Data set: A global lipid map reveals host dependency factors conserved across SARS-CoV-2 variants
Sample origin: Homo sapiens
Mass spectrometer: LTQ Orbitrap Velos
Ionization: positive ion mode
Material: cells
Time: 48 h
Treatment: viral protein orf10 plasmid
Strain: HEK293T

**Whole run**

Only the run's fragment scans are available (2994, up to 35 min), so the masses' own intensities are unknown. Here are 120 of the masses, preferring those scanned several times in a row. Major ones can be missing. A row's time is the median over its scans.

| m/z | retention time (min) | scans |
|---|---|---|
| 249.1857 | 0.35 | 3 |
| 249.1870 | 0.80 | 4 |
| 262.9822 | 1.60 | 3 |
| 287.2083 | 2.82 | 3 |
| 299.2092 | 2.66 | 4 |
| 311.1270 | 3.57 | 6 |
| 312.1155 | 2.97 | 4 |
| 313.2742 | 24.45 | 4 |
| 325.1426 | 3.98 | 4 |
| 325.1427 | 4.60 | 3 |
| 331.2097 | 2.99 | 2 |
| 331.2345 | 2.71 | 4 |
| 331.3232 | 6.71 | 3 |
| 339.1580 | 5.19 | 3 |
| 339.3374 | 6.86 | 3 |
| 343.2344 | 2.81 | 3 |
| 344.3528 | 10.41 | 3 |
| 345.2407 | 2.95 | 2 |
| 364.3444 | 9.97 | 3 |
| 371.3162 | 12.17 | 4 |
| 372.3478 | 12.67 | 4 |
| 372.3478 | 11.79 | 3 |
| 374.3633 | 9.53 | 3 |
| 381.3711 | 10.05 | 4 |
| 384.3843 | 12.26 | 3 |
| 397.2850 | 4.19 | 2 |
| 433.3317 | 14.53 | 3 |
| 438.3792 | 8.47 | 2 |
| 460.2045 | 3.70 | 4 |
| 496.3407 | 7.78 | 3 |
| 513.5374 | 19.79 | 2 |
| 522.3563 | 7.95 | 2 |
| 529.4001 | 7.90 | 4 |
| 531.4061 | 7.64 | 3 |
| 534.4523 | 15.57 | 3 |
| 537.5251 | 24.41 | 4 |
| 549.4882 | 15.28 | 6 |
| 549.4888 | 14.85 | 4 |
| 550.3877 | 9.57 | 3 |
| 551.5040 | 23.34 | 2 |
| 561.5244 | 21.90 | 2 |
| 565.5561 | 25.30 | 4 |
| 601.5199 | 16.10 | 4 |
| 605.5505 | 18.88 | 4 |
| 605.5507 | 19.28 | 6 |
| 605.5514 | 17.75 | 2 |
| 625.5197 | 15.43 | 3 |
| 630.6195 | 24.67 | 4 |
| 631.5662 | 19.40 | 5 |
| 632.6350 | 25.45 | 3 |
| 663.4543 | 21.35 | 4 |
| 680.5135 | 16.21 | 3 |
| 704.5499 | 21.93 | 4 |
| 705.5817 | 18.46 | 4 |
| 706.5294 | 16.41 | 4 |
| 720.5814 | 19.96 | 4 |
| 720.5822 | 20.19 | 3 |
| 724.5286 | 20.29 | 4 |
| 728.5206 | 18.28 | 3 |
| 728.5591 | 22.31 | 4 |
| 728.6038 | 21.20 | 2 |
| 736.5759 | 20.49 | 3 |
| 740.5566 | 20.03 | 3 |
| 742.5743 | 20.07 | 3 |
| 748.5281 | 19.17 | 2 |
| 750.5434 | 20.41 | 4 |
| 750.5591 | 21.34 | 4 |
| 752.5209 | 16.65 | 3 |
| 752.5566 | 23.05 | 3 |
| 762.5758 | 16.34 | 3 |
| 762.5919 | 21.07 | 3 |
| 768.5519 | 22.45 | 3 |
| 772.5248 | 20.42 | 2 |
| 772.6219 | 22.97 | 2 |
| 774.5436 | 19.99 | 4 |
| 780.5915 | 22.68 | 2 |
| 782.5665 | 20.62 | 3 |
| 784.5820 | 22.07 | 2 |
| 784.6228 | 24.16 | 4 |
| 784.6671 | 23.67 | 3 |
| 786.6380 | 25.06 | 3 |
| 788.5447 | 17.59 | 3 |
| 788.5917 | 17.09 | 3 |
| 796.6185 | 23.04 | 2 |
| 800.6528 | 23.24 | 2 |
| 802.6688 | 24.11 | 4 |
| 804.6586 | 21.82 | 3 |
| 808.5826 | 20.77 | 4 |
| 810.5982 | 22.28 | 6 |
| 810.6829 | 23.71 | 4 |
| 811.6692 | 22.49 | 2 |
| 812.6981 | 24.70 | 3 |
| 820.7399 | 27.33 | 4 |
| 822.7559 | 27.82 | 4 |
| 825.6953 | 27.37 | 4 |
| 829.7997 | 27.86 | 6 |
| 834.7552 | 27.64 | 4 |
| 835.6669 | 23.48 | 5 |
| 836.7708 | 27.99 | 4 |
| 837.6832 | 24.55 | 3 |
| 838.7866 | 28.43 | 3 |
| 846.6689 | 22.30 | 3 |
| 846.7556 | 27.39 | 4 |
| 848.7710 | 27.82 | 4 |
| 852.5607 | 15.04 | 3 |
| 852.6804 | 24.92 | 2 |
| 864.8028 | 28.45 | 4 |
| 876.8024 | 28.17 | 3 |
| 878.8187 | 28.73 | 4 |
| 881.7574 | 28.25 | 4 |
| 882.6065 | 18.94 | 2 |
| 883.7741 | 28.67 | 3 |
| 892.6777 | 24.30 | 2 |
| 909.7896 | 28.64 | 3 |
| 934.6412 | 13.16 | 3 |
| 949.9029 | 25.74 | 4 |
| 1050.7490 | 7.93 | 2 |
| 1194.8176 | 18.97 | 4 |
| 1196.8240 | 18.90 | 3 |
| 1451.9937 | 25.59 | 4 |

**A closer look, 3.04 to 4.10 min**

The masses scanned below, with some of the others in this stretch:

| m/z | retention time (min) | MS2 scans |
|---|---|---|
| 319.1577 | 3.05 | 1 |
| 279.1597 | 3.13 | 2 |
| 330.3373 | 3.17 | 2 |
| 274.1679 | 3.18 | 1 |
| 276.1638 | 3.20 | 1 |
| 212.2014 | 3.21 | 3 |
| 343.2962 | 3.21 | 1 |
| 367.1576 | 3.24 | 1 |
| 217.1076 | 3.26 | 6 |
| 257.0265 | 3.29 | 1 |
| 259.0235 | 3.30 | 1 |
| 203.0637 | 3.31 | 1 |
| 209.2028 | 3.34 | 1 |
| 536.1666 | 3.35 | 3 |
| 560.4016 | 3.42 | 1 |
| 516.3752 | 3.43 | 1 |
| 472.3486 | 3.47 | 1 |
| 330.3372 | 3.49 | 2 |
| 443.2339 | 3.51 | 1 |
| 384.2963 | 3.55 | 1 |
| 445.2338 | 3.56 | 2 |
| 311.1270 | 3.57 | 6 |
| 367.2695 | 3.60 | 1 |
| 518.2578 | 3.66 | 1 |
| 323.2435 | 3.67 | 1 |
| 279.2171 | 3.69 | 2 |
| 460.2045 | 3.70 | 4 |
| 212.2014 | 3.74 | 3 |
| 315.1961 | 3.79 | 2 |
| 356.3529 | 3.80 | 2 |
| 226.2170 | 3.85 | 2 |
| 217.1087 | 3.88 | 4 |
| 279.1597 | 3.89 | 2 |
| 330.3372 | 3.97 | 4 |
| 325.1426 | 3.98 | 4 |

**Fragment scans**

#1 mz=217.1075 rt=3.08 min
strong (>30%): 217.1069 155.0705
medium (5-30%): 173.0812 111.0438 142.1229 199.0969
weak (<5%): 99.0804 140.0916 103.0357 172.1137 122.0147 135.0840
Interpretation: Tentative composition C10H17O5+. This spectrum alone may not be enough to confirm it.
Possible structures (probability):
- bis(2-hydroxyethyl) hexanedioate, O=C(CCCCC(=O)OCCO)OCCO as [M+H-H2O]+ 9%
- Lactone G (AA-DEG), O=C1CCCCC(=O)OCCOCCO1 as [M+H]+ 9%
- 6-[2-(2-hydroxyethoxy)ethoxy]-6-oxohexanoic acid, O=C(O)CCCCC(=O)OCCOCCO as [M+H-H2O]+ 6%
- something else 76%
Peak assignments:
- 99.0804 = C6H11O+ (loss of C4H6O4)
- 111.0438 = C6H7O2+ (loss of C4H10O3)
- 155.0705 = C8H11O3+ (loss of C2H6O2)
- 173.0812 = C8H13O4+ (loss of C2H4O)
- 199.0969 = C10H15O4+ (loss of H2O)
- 217.1069 = C10H17O5+ (precursor)

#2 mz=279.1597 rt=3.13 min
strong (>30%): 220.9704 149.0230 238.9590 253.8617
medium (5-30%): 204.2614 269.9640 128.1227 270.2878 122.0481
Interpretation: Ion formula C16H23O4+; adduct and structure open. This scan alone may not settle the call.

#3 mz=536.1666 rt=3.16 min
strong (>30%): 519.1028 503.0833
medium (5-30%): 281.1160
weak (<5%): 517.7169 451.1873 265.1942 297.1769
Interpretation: Reads as siloxane background ion. This scan alone may not settle the call.

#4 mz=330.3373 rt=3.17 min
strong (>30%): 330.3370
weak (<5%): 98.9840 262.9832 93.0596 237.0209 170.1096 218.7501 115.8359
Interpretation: Tentative composition C20H44NO2+.

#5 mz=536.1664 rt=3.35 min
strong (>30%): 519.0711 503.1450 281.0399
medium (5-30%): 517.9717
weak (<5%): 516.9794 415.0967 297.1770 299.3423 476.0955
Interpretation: Reads as siloxane background ion. This scan alone may not settle the call.

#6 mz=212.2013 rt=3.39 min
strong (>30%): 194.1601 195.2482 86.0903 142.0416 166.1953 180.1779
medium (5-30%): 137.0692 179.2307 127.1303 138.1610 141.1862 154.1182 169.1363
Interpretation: Tentative composition C13H26NO+. This scan alone may not settle the call. Some main peaks are unassigned, so the spectrum may be mixed.

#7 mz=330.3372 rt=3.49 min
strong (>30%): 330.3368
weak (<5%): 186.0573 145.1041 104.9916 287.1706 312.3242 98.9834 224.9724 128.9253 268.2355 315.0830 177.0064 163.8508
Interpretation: Ion formula C20H44NO2+; adduct and structure open. This scan alone may not settle the call.

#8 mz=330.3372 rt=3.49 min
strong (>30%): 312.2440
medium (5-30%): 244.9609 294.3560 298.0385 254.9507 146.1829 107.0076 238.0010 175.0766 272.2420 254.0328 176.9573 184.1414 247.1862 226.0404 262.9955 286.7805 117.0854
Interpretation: Tentative composition C20H44NO2+. Some main peaks are unassigned, so the spectrum may be mixed.

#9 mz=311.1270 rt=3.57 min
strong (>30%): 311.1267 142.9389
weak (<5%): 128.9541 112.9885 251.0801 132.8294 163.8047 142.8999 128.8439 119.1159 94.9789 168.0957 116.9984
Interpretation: Tentative composition C14H28ClOS2+. This scan alone may not settle the call.
Peak assignments:
- 142.9389 = C2H4ClOS2+ (loss of C12H24)
- 311.1267 = C14H28ClOS2+ (precursor)

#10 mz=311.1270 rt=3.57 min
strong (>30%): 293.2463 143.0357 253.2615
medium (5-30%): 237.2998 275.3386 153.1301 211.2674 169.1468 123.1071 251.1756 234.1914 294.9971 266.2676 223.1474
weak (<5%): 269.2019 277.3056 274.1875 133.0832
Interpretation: Tentative composition C14H28ClOS2+. This scan alone may not settle the call. Some main peaks are unassigned, so the spectrum may be mixed.

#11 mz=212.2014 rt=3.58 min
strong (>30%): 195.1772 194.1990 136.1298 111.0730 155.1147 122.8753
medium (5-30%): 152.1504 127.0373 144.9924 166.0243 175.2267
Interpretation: Tentative composition C13H26NO+. This scan alone may not settle the call. Some main peaks are unassigned, so the spectrum may be mixed.

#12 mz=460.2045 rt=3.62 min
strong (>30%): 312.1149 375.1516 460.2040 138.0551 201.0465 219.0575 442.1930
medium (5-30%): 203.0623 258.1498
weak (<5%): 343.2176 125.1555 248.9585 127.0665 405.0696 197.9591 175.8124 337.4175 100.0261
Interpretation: By mass alone: 138.0551 C7H8NO2+.

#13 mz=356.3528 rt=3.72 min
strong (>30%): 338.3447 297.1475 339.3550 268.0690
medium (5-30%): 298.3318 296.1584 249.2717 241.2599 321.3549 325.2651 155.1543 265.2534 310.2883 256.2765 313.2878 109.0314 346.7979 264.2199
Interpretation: Ion formula C22H46NO2+; adduct and structure open. Some main peaks are unassigned, so the spectrum may be mixed.

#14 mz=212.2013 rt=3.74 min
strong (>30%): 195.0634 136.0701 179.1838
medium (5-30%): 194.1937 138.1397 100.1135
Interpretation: Tentative composition C13H26NO+. This scan alone may not settle the call. Some main peaks are unassigned, so the spectrum may be mixed.

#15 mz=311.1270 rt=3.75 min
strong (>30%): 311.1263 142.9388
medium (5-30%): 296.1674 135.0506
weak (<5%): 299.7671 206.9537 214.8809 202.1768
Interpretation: Tentative composition C14H28ClOS2+. This scan alone may not settle the call.
Peak assignments:
- 142.9388 = C2H4ClOS2+ (loss of C12H24)
- 311.1263 = C14H28ClOS2+ (precursor)

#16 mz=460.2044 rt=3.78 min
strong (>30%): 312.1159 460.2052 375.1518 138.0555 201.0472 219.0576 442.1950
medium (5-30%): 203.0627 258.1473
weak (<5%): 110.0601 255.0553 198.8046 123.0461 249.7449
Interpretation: Losses from the precursor: H2O to 442.1950. By mass alone: 138.0555 C7H8NO2+.

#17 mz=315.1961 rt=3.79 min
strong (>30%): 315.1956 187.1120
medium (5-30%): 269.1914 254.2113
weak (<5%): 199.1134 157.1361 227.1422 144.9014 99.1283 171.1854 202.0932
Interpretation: Tentative composition C20H27O3+. This scan alone may not settle the call.
Possible structures for C20H26O3 [M+H]+ (probability):
- CC(C)c1ccc2c(c1)C(=O)CC1C(C)(C(=O)O)CCCC21C 10%
- something else 90%
Peak assignments:
- 187.1120 = C13H15O+ (loss of C7H12O2)
- 315.1956 = C20H27O3+ (precursor)

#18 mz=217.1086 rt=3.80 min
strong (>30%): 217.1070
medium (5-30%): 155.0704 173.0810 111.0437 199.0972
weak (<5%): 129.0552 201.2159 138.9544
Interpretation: Losses from the precursor: H2O to 199.0972. By mass alone: 173.0810 C8H13O4+, 155.0704 C8H11O3+, 129.0552 C6H9O3+.

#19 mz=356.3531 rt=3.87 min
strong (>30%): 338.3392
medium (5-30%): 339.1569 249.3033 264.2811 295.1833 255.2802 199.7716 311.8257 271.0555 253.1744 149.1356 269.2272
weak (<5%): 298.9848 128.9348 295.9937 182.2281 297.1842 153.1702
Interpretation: Tentative composition C22H46NO2+.

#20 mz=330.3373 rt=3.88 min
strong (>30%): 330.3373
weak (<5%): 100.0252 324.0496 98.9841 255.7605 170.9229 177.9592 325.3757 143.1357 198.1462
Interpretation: Tentative composition C20H44NO2+.

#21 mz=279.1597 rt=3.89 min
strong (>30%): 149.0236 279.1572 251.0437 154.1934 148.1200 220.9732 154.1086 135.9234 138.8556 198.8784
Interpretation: Ion formula C16H23O4+; adduct and structure open. This scan alone may not settle the call.

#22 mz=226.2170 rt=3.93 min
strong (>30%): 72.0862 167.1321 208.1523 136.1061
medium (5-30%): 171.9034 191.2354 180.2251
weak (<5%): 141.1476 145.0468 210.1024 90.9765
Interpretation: Tentative composition C14H28NO+. This scan alone may not settle the call. Some main peaks are unassigned, so the spectrum may be mixed.

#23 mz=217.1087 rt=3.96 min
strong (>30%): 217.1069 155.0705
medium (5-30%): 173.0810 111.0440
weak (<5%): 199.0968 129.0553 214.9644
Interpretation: By mass alone: 173.0810 C8H13O4+, 155.0705 C8H11O3+, 111.0440 C6H7O2+.

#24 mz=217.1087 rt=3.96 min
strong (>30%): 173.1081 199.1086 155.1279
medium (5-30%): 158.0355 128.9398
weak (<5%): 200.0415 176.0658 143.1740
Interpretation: Losses from the precursor: C3H9N to 158.0355. By mass alone: 173.1081 C11H13N2+.

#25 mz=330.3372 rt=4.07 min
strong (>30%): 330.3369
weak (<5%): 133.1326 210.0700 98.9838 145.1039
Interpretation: Tentative composition C20H44NO2+.

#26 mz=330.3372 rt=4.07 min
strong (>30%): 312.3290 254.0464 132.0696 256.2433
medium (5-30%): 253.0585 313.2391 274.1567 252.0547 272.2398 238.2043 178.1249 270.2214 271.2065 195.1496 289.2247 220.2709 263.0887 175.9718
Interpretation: Tentative composition C20H44NO2+. Some main peaks are unassigned, so the spectrum may be mixed.

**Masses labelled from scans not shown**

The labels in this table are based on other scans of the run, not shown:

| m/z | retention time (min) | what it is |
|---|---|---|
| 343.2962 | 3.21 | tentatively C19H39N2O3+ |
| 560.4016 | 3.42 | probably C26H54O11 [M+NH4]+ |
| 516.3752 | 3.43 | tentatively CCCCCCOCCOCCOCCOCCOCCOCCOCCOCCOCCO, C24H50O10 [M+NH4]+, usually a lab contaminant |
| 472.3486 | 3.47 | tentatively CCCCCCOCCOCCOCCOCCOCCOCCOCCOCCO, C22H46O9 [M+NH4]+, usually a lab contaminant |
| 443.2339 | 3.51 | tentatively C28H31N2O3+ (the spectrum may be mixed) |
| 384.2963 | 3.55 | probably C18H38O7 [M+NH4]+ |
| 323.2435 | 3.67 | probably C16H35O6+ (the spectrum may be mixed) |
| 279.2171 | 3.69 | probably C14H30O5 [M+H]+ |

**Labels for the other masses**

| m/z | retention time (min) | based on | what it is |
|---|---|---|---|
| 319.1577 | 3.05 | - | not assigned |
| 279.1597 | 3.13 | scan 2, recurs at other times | probably C16H23O4+ (perhaps background, or a peak's tail) |
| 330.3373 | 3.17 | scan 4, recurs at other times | tentatively C20H44NO2+ (perhaps background, or a peak's tail) |
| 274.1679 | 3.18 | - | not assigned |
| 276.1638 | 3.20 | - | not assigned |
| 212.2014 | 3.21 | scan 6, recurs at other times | tentatively C13H26NO+ (the spectrum may be mixed) (perhaps background, or a peak's tail) |
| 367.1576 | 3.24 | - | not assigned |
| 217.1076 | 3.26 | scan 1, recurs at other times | tentatively C10H17O5+ (perhaps background, or a peak's tail) |
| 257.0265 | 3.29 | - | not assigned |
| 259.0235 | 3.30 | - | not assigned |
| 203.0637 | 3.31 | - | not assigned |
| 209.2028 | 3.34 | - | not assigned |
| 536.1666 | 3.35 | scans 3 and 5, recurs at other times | probably a siloxane background ion (perhaps background, or a peak's tail) |
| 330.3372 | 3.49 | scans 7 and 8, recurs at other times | probably C20H44NO2+ (perhaps background, or a peak's tail) |
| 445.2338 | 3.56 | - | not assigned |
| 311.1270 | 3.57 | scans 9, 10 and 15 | tentatively C14H28ClOS2+ |
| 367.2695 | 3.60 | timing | probably [M+H]+ of the molecule that gives 384.2963 (C18H38O7) |
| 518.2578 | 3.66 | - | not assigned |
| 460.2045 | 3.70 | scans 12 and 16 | not assigned |
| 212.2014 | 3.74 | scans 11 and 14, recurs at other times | tentatively C13H26NO+ (the spectrum may be mixed) (perhaps background, or a peak's tail) |
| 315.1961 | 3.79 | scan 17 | tentatively C20H27O3+ |
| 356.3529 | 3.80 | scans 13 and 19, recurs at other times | probably C22H46NO2+ (the spectrum may be mixed) (perhaps background, or a peak's tail) |
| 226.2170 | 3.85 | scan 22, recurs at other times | tentatively C14H28NO+ (the spectrum may be mixed) (perhaps background, or a peak's tail) |
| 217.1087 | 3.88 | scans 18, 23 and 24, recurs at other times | not assigned (perhaps background, or a peak's tail) |
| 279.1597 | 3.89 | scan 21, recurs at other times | probably C16H23O4+ (perhaps background, or a peak's tail) |
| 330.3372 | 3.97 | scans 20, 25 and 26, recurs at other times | tentatively C20H44NO2+ (perhaps background, or a peak's tail) |
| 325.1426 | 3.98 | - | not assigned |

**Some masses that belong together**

- At 3.55 min, 2 masses probably come from one molecule, C18H38O7: 384.2963 [M+NH4]+ and 367.2695 [M+H]+.